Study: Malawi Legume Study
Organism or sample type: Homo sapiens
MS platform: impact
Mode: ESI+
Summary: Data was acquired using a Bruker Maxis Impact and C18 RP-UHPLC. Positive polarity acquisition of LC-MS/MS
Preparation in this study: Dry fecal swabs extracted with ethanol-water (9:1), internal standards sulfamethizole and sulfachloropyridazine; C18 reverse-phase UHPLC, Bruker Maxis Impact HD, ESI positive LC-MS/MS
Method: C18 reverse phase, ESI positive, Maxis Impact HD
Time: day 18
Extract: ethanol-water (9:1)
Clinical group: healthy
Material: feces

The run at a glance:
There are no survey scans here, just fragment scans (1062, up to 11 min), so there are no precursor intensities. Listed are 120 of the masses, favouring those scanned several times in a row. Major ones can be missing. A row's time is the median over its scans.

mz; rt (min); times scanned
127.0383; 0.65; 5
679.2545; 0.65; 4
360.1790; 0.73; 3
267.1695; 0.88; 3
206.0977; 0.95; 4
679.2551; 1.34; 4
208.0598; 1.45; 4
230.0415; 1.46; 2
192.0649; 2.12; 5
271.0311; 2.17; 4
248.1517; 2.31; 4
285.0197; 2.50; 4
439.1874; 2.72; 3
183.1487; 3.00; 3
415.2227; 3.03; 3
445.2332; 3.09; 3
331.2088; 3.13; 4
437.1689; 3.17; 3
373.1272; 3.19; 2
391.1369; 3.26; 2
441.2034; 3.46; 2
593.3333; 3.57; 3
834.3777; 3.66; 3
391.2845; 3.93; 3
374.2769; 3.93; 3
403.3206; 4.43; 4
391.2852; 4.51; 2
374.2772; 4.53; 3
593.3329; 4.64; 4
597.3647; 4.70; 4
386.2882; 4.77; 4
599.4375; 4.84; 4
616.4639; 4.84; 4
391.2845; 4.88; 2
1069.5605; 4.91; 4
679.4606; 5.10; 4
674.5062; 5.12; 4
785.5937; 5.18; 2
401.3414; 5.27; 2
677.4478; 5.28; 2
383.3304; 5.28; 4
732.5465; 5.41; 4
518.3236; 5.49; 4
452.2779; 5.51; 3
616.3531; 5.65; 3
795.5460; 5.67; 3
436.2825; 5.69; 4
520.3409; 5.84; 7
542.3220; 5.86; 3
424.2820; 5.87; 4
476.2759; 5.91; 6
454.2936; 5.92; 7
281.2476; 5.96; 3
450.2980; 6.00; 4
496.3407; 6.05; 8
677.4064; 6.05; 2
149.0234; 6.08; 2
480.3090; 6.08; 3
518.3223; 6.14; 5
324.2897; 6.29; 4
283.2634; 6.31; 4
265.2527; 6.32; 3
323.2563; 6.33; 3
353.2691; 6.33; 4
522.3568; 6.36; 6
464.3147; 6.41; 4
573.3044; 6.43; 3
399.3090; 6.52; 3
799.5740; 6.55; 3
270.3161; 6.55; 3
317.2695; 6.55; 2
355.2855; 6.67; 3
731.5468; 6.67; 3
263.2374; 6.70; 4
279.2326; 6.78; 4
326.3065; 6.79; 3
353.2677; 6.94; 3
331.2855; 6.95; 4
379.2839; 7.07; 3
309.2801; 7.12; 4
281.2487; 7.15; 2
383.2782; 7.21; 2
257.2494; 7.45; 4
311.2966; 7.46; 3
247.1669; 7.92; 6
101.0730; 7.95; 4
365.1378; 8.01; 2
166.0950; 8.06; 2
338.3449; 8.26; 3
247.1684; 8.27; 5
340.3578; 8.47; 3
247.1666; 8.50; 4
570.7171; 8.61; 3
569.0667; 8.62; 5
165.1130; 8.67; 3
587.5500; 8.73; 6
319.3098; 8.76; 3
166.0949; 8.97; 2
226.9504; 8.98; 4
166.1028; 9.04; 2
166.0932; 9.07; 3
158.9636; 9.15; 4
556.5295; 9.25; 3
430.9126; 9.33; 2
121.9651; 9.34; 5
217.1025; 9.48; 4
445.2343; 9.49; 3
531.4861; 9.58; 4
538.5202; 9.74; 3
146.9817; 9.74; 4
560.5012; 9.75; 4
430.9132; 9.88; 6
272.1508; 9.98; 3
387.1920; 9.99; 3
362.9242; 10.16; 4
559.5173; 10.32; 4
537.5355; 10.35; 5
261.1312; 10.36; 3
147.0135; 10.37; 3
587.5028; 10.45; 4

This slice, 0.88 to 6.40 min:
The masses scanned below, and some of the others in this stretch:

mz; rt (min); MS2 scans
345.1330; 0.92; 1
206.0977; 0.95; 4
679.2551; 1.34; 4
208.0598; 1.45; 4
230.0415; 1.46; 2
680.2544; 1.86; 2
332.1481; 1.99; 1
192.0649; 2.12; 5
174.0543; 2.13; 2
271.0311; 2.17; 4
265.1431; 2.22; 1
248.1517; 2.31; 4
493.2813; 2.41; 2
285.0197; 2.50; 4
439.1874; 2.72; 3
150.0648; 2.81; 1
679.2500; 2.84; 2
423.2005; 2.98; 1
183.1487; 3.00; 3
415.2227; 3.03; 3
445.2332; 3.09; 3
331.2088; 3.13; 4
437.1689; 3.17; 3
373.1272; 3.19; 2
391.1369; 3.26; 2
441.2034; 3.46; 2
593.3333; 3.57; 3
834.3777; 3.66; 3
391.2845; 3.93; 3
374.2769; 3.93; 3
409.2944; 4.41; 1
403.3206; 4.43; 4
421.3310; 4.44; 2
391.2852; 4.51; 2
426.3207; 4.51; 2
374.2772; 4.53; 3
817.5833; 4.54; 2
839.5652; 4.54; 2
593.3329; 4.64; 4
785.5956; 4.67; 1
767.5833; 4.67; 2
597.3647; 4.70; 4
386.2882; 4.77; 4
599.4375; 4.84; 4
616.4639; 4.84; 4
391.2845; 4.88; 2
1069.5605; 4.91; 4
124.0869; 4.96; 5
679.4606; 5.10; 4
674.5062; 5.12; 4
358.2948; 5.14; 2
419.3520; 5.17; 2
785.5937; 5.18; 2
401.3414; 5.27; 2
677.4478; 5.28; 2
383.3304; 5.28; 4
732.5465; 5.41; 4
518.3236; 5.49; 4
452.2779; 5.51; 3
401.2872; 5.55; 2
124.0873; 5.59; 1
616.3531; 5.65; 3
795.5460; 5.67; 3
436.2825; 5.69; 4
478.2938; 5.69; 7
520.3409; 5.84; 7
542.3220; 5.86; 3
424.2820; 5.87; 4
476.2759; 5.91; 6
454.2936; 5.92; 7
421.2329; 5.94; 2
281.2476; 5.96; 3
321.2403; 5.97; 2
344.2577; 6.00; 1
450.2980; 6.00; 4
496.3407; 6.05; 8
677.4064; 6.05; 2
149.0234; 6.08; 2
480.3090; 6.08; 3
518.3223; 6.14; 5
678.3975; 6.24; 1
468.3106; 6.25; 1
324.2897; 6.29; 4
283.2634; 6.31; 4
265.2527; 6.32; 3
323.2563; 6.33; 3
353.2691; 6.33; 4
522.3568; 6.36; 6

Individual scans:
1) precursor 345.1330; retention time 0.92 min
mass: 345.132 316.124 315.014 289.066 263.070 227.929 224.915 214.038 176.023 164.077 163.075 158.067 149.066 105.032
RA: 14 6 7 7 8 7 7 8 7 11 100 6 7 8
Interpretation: Tentative composition C19H21O6+. Confidence 0.74.
Peak assignments:
  105.032 = C7H5O+
  163.075 = C10H11O2+
  263.070 = C17H11O3+
  345.132 = C19H21O6+ (precursor)
Chance of each structure for C19H20O6 [M+H]+:
  7% COc1cc(C)cc(C)c1C(=O)Oc1cc(O)c(C(=O)O)c(C)c1C
  5% COc1c(C)ccc(C)c1C(=O)Oc1cc(C)c(C(=O)O)c(O)c1C (in silico)
  4% Cc1cc(C)c(C(=O)Oc2cc(C)c(C(=O)O)c(O)c2C)c(O)c1C
  84% something else

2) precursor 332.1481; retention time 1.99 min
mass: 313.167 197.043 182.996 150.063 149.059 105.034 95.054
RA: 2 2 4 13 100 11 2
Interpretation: [M+NH4]+ of C18H18O5, probably Diethylene glycol dibenzoate, O=C(OCCOCCOC(=O)c1ccccc1)c1ccccc1. This scan alone may not settle the call. Confidence 0.76.
Peak assignments:
  105.034 = C7H5O+ benzoyl
  149.059 = C9H9O2+ (*CCOC(=O)c1ccccc1)
Chance of each structure for C18H18O5 [M+NH4]+:
  76% Diethylene glycol dibenzoate, O=C(OCCOCCOC(=O)c1ccccc1)c1ccccc1
  24% something else

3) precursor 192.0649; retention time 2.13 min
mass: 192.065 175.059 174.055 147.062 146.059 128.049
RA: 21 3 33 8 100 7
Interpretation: [M+H]+ of C10H9NO3, probably (2-oxo-2,3-dihydro-1H-indol-3-yl)acetic acid, O=C(O)CC1C(O)=Nc2ccccc21. Confidence 0.78. Likely class: Indoles and derivatives.
Peak assignments:
  128.049 = C9H6N+ loss of CH2O2 + H2O
  146.059 = C9H8NO+ loss of CH2O2
  174.055 = C10H8NO2+ loss of H2O
  192.065 = C10H10NO3+ (precursor)
Chance of each structure for C10H9NO3 [M+H]+:
  78% (2-oxo-2,3-dihydro-1H-indol-3-yl)acetic acid, O=C(O)CC1C(O)=Nc2ccccc21
  3% 4-hydroxy-1,2-dihydroquinoline-2-carboxylic acid, O=C(O)C1C=C(O)c2ccccc2N1
  19% something else

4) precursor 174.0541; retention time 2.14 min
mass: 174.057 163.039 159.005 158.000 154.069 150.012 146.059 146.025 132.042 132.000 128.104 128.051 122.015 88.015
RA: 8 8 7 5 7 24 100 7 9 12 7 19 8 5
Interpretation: Elutes with scan 3, and together they fit one molecule, C10H9NO3, as [M+H]+ there and [M+H-H2O]+ here. That would make the ion C10H8NO2+.
Peak assignments:
  128.051 = C9H6N+ loss of CH2O2
  146.059 = C9H8NO+ loss of CO
Chance of each structure:
  26% (2-oxo-2,3-dihydro-1H-indol-3-yl)acetic acid, O=C(O)CC1C(O)=Nc2ccccc21 as [M+H-H2O]+
  4% N-Phenylmaleimide, O=C1C=CC(=O)N1c1ccccc1 as [M+H]+
  70% something else

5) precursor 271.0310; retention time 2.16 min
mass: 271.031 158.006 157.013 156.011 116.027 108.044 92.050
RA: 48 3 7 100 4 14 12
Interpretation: Putatively sulfamethizole (C9H10N4O2S2, [M+H]+): Cc1nnc(NS(=O)(=O)c2ccc(N)cc2)s1 No standard was run, so an isomer is possible. Class: Benzenoids > Benzene and substituted derivatives.
Peak assignments:
  92.050 = C6H6N+ (*c1ccc(N)cc1)
  108.044 = C6H6NO+
  116.027 = C3H6N3S+
  156.011 = C6H6NO2S+ (*S(=O)(=O)c1ccc(N)cc1)
  271.031 = C9H11N4O2S2+ (precursor)

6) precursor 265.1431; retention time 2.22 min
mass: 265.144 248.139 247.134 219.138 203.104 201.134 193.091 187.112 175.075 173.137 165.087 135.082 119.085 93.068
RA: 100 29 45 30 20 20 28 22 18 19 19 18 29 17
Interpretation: The ion is C15H21O4+.

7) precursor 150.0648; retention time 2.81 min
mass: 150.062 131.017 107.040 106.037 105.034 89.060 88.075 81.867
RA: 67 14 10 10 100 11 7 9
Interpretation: Tentative composition C7H8N3O+. This scan alone may not settle the call.

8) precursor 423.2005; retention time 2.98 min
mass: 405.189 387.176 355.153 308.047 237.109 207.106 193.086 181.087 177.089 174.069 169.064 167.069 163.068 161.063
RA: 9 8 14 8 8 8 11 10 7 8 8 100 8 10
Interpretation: Tentative composition C22H31O8+. Confidence 0.55.
Peak assignments:
  167.069 = C9H11O3+
  169.064 = C12H9O+
  177.089 = C11H13O2+
  181.087 = C10H13O3+
  193.086 = C11H13O3+
  355.153 = C21H23O5+
  387.176 = C22H27O6+ loss of 2 H2O
  405.189 = C22H29O7+ loss of H2O
Chance of each structure for C22H30O8 [M+H]+:
  35% 5,5'-Dimethoxysecoisolariciresinol, COc1cc(CC(CO)C(CO)Cc2cc(OC)c(O)c(OC)c2)cc(OC)c1O
  65% something else

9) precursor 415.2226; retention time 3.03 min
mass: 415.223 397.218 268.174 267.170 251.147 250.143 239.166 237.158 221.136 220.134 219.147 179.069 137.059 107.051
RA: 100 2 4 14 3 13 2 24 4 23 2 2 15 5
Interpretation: Likely formula C23H30N2O5 ([M+H]+, ion C23H31N2O5+). Confidence 0.96. Likely class: Phenols.
Peak assignments:
  137.059 = C8H9O2+
  179.069 = C10H11O3+
  219.147 = C13H19N2O+
  220.134 = C13H18NO2+
  237.158 = C13H21N2O2+
  250.143 = C14H20NO3+
  267.170 = C14H23N2O3+
  415.223 = C23H31N2O5+ (precursor)
Chance of each structure for C23H30N2O5 [M+H]+:
  20% COc1cc(CCC(=O)NCCCCNC(=O)CCc2ccc(O)cc2)ccc1O (in silico)
  80% something else

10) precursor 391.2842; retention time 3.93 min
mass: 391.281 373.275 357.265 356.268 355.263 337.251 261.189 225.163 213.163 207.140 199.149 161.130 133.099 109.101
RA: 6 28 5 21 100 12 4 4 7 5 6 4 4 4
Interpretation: The ion is C24H39O4+. Confidence 1.00. Likely class: Steroids and steroid derivatives.
Peak assignments:
  199.149 = C15H19+
  213.163 = C16H21+
  337.251 = C24H33O+ loss of 3 H2O
  355.263 = C24H35O2+ loss of 2 H2O
  373.275 = C24H37O3+ loss of H2O
  391.281 = C24H39O4+ (precursor)

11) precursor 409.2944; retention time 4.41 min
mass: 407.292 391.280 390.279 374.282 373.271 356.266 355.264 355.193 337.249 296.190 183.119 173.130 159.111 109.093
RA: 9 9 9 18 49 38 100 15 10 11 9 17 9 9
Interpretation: The ion is C24H41O5+. Confidence 0.99. Likely class: Steroids and steroid derivatives.
Peak assignments:
  337.249 = C24H33O+
  355.264 = C24H35O2+ loss of 3 H2O
  373.271 = C24H37O3+ loss of 2 H2O
Chance of each structure for C24H40O5 [M+H]+:
  10% Muricholic acid, CC(CCC(=O)O)C1CCC2C3C(O)C(O)C4CC(O)CCC4(C)C3CCC12C
  4% cholic acid, CC(CCC(=O)O)C1CCC2C3C(O)CC4CC(O)CCC4(C)C3CC(O)C12C
  86% something else

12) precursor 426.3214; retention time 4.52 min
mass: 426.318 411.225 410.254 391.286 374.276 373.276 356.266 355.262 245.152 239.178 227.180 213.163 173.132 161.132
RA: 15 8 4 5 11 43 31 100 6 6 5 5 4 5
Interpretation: [M+NH4]+ of C24H40O5: cholic acid, CC(CCC(=O)O)C1CCC2C3C(O)CC4CC(O)CCC4(C)C3CC(O)C12C, or an isomer much like it. Confidence 0.96. Likely class: Steroids and steroid derivatives.
Peak assignments:
  161.132 = C12H17+
  173.132 = C13H17+
  213.163 = C16H21+
  227.180 = C17H23+
  355.262 = C24H35O2+
  373.276 = C24H37O3+ loss of 2 H2O + NH3
  391.286 = C24H39O4+ loss of H2O + NH3
  426.318 = C24H44NO5+ (precursor)
Chance of each structure for C24H40O5 [M+NH4]+:
  44% cholic acid, CC(CCC(=O)O)C1CCC2C3C(O)CC4CC(O)CCC4(C)C3CC(O)C12C
  10% Muricholic acid, CC(CCC(=O)O)C1CCC2C3C(O)C(O)C4CC(O)CCC4(C)C3CCC12C
  7% CC(CCC(=O)O)C1C(O)CC2C3C(O)CC4CCCCC4(C)C3CC(O)C21C
  5% CC(CCC(=O)O)C1CC(O)C2C3CCC4CC(O)CCC4(C)C3C(O)CC12C
  4% 1,3,12-Trihydroxycholan-24-oic acid, CC(CCC(=O)O)C1CCC2C3CCC4CC(O)CC(O)C4(C)C3CC(O)C12C
  30% something else

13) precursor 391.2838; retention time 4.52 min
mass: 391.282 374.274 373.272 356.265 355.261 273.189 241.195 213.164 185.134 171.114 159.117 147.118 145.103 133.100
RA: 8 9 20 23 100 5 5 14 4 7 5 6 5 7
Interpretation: Comes out with scan 12, and together they fit one molecule, C24H40O5, as [M+NH4]+ there and [M+H-H2O]+ here. [M+H-H2O]+, C24H40O5, CC(CCC(=O)O)C1CCC2C3C(O)CC4CC(O)CCC4(C)C3CC(O)C12C, cholic acid [level 2] Could also be CC(CCC(=O)O)C1CCC2(O)C3C(O)CC4CC(O)CCC4(C)C3CCC12C. Class: Lipids and lipid-like molecules > Steroids and steroid derivatives.
Peak assignments:
  133.100 = C10H13+
  147.118 = C11H15+
  159.117 = C12H15+
  213.164 = C16H21+
  241.195 = C18H25+
  355.261 = C24H35O2+ loss of 2 H2O
  373.272 = C24H37O3+ loss of H2O
  391.282 = C24H39O4+ (precursor)

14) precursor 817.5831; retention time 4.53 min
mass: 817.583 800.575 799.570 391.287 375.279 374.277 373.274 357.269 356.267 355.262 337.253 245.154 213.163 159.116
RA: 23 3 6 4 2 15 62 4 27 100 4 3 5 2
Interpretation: Elutes with scan 12, and together they fit one molecule, C24H40O5, as [M+NH4]+ there and [2M+H]+ here. The ion is then C48H81O10+.
Peak assignments:
  213.163 = C16H21+
  337.253 = C24H33O+
  355.262 = C24H35O2+
  373.274 = C24H37O3+
  799.570 = C48H79O9+ loss of H2O
  817.583 = C48H81O10+ (precursor)

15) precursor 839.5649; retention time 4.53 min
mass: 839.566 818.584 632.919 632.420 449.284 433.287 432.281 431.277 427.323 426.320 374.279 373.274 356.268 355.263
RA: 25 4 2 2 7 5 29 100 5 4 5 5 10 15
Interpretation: Comes out with scan 12, and the two masses fit one molecule, C24H40O5, as [M+NH4]+ there and [2M+Na]+ here. That would make the ion C48H80NaO10+.
Peak assignments:
  427.323 = C28H43O3+
  839.566 = C48H80NaO10+ (precursor)

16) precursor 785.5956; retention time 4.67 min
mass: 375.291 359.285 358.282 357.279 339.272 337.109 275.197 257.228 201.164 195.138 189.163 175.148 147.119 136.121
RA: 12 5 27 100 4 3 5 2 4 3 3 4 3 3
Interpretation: The ion is C48H81O8+. Confidence 1.00. Likely class: Steroids and steroid derivatives.
Peak assignments:
  175.148 = C13H19+
  201.164 = C15H21+
  357.279 = C24H37O2+
  375.291 = C24H39O3+

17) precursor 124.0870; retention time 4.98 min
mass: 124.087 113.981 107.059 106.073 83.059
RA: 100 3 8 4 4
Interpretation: The ion is C6H10N3+. Confidence 1.00.
Peak assignments:
  83.059 = C4H7N2+ loss of C2H3N
  107.059 = C6H7N2+ loss of NH3
  124.087 = C6H10N3+ (precursor)

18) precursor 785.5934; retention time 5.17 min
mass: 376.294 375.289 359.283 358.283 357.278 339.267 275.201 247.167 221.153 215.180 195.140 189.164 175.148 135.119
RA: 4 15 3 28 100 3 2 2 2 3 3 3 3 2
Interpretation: The ion is C48H81O8+. Confidence 1.00. Likely class: Steroids and steroid derivatives.
Peak assignments:
  357.278 = C24H37O2+
  375.289 = C24H39O3+

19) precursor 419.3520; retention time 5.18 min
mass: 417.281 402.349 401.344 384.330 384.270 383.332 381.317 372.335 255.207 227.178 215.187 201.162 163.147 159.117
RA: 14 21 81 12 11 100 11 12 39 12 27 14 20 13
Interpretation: The ion is C27H47O3+. Confidence 0.98.
Peak assignments:
  159.117 = C12H15+
  163.147 = C12H19+
  201.162 = C15H21+
  227.178 = C17H23+
  383.332 = C27H43O+ loss of 2 H2O
  401.344 = C27H45O2+ loss of H2O
Chance of each structure for C27H46O3 [M+H]+:
  25% 20,22-dihydroxycholesterol, CC(C)CCC(O)C(C)(O)C1CCC2C3CC=C4CC(O)CCC4(C)C3CCC21C
  8% CC(C)CCCC(C)C1CCC2C3C(C)CC(=O)C(C)(CCC(=O)O)C3CCC12C
  4% CC(CCCC(C)(C)O)C1CCC2C(=CC=C3CC(O)C(C)C(O)C3)CCCC21C
  63% something else

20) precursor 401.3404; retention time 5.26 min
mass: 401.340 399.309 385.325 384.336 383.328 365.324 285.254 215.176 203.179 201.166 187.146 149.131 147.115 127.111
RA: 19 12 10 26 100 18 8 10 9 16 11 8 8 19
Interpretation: The ion is C27H45O2+. Confidence 0.99.
Peak assignments:
  127.111 = C8H15O+
  147.115 = C11H15+
  149.131 = C11H17+
  203.179 = C15H23+
  383.328 = C27H43O+ loss of H2O
  401.340 = C27H45O2+ (precursor)
Chance of each structure for C27H44O2 [M+H]+:
  34% alfacalcidol, C=C1C(=CC=C2CCCC3(C)C2CCC3C(C)CCCC(C)C)CC(O)CC1O
  14% cholesta-5,7-dien-3beta,25-diol, CC(CCCC(C)(C)O)C1CCC2C3=CC=C4CC(O)CCC4(C)C3CCC21C
  8% 3beta-hydroxy-5-cholesten-26-al, CC(C=O)CCCC(C)C1CCC2C3CC=C4CC(O)CCC4(C)C3CCC12C
  7% 25-epoxycholesterol, CC(CCC1OC1(C)C)C1CCC2C3CC=C4CC(O)CCC4(C)C3CCC12C
  37% something else

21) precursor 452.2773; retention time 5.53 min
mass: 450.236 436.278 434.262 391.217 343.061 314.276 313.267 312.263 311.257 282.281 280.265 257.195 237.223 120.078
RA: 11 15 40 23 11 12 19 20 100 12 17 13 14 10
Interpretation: lysophosphatidylethanolamine; LPE 16:1; C21H42NO7P; [M+H]+. The chain is known only by its carbons and double bonds.
Peak assignments:
  237.223 = C16H29O+
  280.265 = C18H34NO+
  282.281 = C18H36NO+
  311.257 = C19H35O3+
  434.262 = C21H41NO6P+ loss of H2O

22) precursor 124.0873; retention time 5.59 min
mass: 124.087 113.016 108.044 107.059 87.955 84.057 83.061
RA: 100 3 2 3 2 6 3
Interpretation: The ion is C6H10N3+. Confidence 0.99.
Peak assignments:
  83.061 = C4H7N2+ loss of C2H3N
  84.057 = C3H6N3+ loss of C3H4
  107.059 = C6H7N2+ loss of NH3
  124.087 = C6H10N3+ (precursor)

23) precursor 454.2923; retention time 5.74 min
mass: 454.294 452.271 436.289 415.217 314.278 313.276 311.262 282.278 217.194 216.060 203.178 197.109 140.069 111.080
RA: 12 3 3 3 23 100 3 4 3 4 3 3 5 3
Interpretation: Fragments are those of a lysophosphatidylethanolamine. Mass fits LPE 16:0, C21H44NO7P, as [M+H]+. The spectrum gives chain length, not branching or attachment site.
Peak assignments:
  140.069 = C7H10NO2+
  282.278 = C18H36NO+
  313.276 = C19H37O3+
  454.294 = C21H45NO7P+ (precursor)

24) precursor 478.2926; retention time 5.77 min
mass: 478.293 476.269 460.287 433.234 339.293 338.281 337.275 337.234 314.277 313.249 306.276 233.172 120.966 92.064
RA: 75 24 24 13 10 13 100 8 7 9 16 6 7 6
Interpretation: Lipid: LPE 18:2 (C23H44NO7P, [M+H]+). The chain is known only by its carbons and double bonds.
Peak assignments:
  306.276 = C20H36NO+
  313.249 = C22H33O+
  337.234 = C20H33O4+
  337.275 = C21H37O3+
  433.234 = C21H38O7P+ loss of C2H7N
  478.293 = C23H45NO7P+ (precursor)

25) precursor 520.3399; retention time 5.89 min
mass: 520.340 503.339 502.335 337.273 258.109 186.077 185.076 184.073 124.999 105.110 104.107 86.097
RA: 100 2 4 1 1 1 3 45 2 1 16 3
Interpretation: Fragments are those of a lysophosphatidylcholine. Mass fits LPC 18:2, C26H50NO7P, as [M+H]+. The chain is known only by its carbons and double bonds.
Peak assignments:
  86.097 = C5H12N+
  104.107 = C5H14NO+
  124.999 = C2H6O4P+
  184.073 = C5H15NO4P+
  520.340 = C26H51NO7P+ (precursor)

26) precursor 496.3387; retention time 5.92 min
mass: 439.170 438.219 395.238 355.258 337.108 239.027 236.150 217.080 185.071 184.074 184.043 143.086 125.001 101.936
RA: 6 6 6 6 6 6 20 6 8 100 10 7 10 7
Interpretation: The ion is C24H51NO7P+. Confidence 0.94.
Peak assignments:
  125.001 = C2H6O4P+
  143.086 = C11H11+
  355.258 = C17H40O5P+

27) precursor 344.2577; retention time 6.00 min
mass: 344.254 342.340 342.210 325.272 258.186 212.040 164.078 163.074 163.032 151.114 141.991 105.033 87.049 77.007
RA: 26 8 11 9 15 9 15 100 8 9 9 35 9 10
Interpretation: The ion is C20H35NNaO2+. This ion alone may not settle the call. Confidence 0.93.
Peak assignments:
  105.033 = C7H5O+
  163.074 = C10H11O2+
  344.254 = C20H35NNaO2+ (precursor)

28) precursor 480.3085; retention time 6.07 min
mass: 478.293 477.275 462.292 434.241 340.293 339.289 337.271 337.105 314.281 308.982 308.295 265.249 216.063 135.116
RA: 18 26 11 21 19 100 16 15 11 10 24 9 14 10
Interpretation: Fragments are those of a lysophosphatidylethanolamine. Mass fits LPE 18:1, C23H46NO7P, as [M+H]+. The chain is known only by its carbons and double bonds.
Peak assignments:
  135.116 = C10H15+
  216.063 = C5H15NO6P+
  308.295 = C20H38NO+
  337.271 = C21H37O3+
  339.289 = C21H39O3+

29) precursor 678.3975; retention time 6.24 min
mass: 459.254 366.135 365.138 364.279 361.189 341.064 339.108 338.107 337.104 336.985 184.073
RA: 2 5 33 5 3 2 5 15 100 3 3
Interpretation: Tentative formulas, best first: C33H61NO11P+ 0.10.

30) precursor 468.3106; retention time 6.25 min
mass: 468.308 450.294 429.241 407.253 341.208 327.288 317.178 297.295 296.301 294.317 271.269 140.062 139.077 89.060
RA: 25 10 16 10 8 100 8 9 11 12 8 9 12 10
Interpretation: Lipid: LPE 17:0 (C22H46NO7P, [M+H]+). Branching and the place of the chain on the backbone are not determined.
Peak assignments:
  89.060 = C4H9O2+
  294.317 = C20H40N+
  327.288 = C20H39O3+
  341.208 = C15H34O6P+
  407.253 = C20H40O6P+ loss of C2H7NO
  450.294 = C22H45NO6P+ loss of H2O
  468.308 = C22H47NO7P+ (precursor)

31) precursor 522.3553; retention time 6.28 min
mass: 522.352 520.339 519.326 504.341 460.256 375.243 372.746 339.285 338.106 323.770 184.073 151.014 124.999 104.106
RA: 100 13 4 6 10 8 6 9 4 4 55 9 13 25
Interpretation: Level 3: LPC 18:1 | C26H52NO7P | [M+H]+. Double-bond position and branching are not determined.
Peak assignments:
  104.106 = C5H14NO+
  124.999 = C2H6O4P+
  151.014 = C4H8O4P+
  184.073 = C5H15NO4P+
  504.341 = C26H51NO6P+ loss of H2O
  522.352 = C26H53NO7P+ (precursor)

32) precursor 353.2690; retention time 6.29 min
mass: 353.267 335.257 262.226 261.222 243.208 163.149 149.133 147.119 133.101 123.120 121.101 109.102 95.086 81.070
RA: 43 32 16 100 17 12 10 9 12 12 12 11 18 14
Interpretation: Likely formula C21H36O4 ([M+H]+, ion C21H37O4+). Confidence 0.98. Likely class: Fatty Acyls.
Peak assignments:
  81.070 = C6H9+
  95.086 = C7H11+
  109.102 = C8H13+
  121.101 = C9H13+
  133.101 = C10H13+
  149.133 = C11H17+
  163.149 = C12H19+
  261.222 = C18H29O+ loss of C3H8O3
  335.257 = C21H35O3+ loss of H2O
  353.267 = C21H37O4+ (precursor)

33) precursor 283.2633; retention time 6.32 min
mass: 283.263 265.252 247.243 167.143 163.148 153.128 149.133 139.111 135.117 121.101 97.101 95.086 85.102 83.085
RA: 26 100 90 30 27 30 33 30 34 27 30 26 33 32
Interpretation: The ion is C18H35O2+. Possibly formed in the source. Confidence 1.00.
Peak assignments:
  83.085 = C6H11+
  85.102 = C6H13+
  95.086 = C7H11+
  97.101 = C7H13+
  121.101 = C9H13+
  135.117 = C10H15+
  139.111 = C9H15O+
  149.133 = C11H17+
  153.128 = C10H17O+
  167.143 = C11H19O+
  247.243 = C18H31+ loss of 2 H2O
  265.252 = C18H33O+ loss of H2O
  283.263 = C18H35O2+ (precursor)

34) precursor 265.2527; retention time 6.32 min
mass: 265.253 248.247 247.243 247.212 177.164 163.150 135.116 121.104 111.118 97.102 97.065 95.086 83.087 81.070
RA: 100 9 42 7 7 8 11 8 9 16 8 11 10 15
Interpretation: The ion is C18H33O+. Possibly formed in the source. Confidence 1.00.
Peak assignments:
  81.070 = C6H9+
  95.086 = C7H11+
  97.065 = C6H9O+
  97.102 = C7H13+
  135.116 = C10H15+
  177.164 = C13H21+ loss of C5H12O
  247.243 = C18H31+ loss of H2O
  265.253 = C18H33O+ (precursor)

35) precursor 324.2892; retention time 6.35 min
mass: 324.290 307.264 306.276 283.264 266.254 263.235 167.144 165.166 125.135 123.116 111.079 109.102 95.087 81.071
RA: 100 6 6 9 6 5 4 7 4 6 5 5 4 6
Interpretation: The ion is C20H38NO2+. Confidence 0.98.
Peak assignments:
  81.071 = C6H9+
  95.087 = C7H11+
  109.102 = C8H13+
  123.116 = C9H15+
  167.144 = C11H19O+
  263.235 = C18H31O+ loss of C2H7NO
  283.264 = C18H35O2+ loss of C2H3N
  306.276 = C20H36NO+ loss of H2O
  307.264 = C20H35O2+ loss of NH3
  324.290 = C20H38NO2+ (precursor)

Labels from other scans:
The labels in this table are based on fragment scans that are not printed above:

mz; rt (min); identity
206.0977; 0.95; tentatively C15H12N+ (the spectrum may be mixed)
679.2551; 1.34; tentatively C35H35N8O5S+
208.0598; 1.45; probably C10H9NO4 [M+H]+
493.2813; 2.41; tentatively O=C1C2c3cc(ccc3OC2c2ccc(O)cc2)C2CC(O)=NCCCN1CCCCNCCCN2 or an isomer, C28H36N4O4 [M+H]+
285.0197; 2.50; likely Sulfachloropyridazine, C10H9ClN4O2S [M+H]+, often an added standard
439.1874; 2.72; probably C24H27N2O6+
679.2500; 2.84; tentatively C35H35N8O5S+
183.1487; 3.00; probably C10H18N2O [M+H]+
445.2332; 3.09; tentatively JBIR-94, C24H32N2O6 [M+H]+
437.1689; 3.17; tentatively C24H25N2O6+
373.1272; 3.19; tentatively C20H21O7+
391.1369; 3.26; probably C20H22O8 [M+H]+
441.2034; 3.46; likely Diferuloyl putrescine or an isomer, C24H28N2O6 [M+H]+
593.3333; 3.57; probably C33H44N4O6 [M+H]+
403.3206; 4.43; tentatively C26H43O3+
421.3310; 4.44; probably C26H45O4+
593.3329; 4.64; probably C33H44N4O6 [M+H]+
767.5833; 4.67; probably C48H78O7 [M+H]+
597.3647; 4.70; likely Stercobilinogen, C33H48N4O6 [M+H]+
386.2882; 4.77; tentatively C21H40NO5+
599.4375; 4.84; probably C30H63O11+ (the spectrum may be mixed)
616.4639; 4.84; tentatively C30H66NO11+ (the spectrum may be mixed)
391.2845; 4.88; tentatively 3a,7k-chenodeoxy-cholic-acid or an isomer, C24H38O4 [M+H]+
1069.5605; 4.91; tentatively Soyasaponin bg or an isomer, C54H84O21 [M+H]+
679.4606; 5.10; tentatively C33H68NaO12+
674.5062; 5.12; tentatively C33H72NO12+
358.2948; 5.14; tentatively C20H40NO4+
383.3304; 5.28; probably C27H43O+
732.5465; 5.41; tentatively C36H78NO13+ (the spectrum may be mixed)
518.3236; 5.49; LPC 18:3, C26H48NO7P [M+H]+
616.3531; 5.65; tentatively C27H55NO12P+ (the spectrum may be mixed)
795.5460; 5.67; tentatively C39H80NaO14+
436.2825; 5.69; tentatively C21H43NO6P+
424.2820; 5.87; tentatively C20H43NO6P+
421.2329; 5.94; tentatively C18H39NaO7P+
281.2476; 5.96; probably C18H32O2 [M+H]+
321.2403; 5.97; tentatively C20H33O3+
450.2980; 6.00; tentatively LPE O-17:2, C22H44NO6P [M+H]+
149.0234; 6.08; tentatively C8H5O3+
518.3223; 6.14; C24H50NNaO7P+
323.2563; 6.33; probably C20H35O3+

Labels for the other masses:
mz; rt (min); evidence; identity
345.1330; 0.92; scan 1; tentatively C19H21O6+
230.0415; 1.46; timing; probably [M+Na]+ of the molecule that gives 208.0598 (C10H9NO4)
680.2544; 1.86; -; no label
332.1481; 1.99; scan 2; likely Diethylene glycol dibenzoate, C18H18O5 [M+NH4]+, usually a lab contaminant
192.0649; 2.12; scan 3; likely (2-oxo-2,3-dihydro-1H-indol-3-yl)acetic acid, C10H9NO3 [M+H]+
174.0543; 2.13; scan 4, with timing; probably [M+H-H2O]+ of the molecule that gives 192.0649 (likely (2-oxo-2,3-dihydro-1H-indol-3-yl)acetic acid)
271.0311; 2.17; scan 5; putatively sulfamethizole, C9H10N4O2S2 [M+H]+, often an added standard
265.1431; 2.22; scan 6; probably C15H21O4+
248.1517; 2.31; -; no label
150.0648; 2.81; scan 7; tentatively C7H8N3O+
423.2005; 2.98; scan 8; tentatively C22H31O8+
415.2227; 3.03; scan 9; probably C23H30N2O5 [M+H]+
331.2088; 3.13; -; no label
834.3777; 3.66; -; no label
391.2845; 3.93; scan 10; C24H39O4+
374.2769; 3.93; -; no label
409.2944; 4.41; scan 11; C24H41O5+
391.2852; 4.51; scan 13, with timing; probably [M+H-H2O]+ of the molecule that gives 426.3207 (cholic acid or an isomer)
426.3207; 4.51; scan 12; cholic acid or an isomer, C24H40O5 [M+NH4]+
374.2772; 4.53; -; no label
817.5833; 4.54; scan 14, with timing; probably [2M+H]+ of the molecule that gives 426.3207 (cholic acid or an isomer)
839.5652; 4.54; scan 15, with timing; probably [2M+Na]+ of the molecule that gives 426.3207 (cholic acid or an isomer)
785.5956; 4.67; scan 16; C48H81O8+
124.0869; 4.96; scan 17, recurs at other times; C6H10N3+ (perhaps background, or a peak's tail)
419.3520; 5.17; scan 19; C27H47O3+
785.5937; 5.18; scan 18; C48H81O8+
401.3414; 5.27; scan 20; C27H45O2+
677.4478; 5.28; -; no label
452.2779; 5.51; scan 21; LPE 16:1, C21H42NO7P [M+H]+
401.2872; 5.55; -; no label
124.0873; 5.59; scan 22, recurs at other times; C6H10N3+ (perhaps background, or a peak's tail)
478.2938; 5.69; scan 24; LPE 18:2, C23H44NO7P [M+H]+
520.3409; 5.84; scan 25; LPC 18:2, C26H50NO7P [M+H]+
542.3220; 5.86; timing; probably [M+Na]+ of the molecule that gives 520.3409 (LPC 18:2)
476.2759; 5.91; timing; probably [M+Na]+ of the molecule that gives 454.2936 (LPE 16:0)
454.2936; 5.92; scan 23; LPE 16:0, C21H44NO7P [M+H]+
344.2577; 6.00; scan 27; probably C20H35NNaO2+
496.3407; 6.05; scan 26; C24H51NO7P+
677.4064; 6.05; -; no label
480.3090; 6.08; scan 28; LPE 18:1, C23H46NO7P [M+H]+
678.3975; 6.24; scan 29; no label
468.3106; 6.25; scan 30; LPE 17:0, C22H46NO7P [M+H]+
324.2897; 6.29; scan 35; C20H38NO2+
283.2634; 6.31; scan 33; C18H35O2+
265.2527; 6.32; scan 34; C18H33O+
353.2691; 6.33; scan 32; probably C21H36O4 [M+H]+
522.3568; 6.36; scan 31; LPC 18:1, C26H52NO7P [M+H]+

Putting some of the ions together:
- At 1.45 min, 2 masses probably come from one molecule, C10H9NO4: 208.0598 [M+H]+ and 230.0415 [M+Na]+.
- At 2.12 min, 2 masses probably come from one molecule, likely (2-oxo-2,3-dihydro-1H-indol-3-yl)acetic acid (C10H9NO3): 192.0649 [M+H]+ and 174.0543 [M+H-H2O]+.
- At 4.51 min, 4 masses probably come from one molecule, cholic acid or an isomer (C24H40O5): 426.3207 [M+NH4]+, 391.2852 [M+H-H2O]+, 817.5833 [2M+H]+ and 839.5652 [2M+Na]+.
- At 5.84 min, 2 masses probably come from one molecule, LPC 18:2 (C26H50NO7P): 520.3409 [M+H]+ and 542.3220 [M+Na]+.
- At 5.92 min, 2 masses probably come from one molecule, LPE 16:0 (C21H44NO7P): 454.2936 [M+H]+ and 476.2759 [M+Na]+.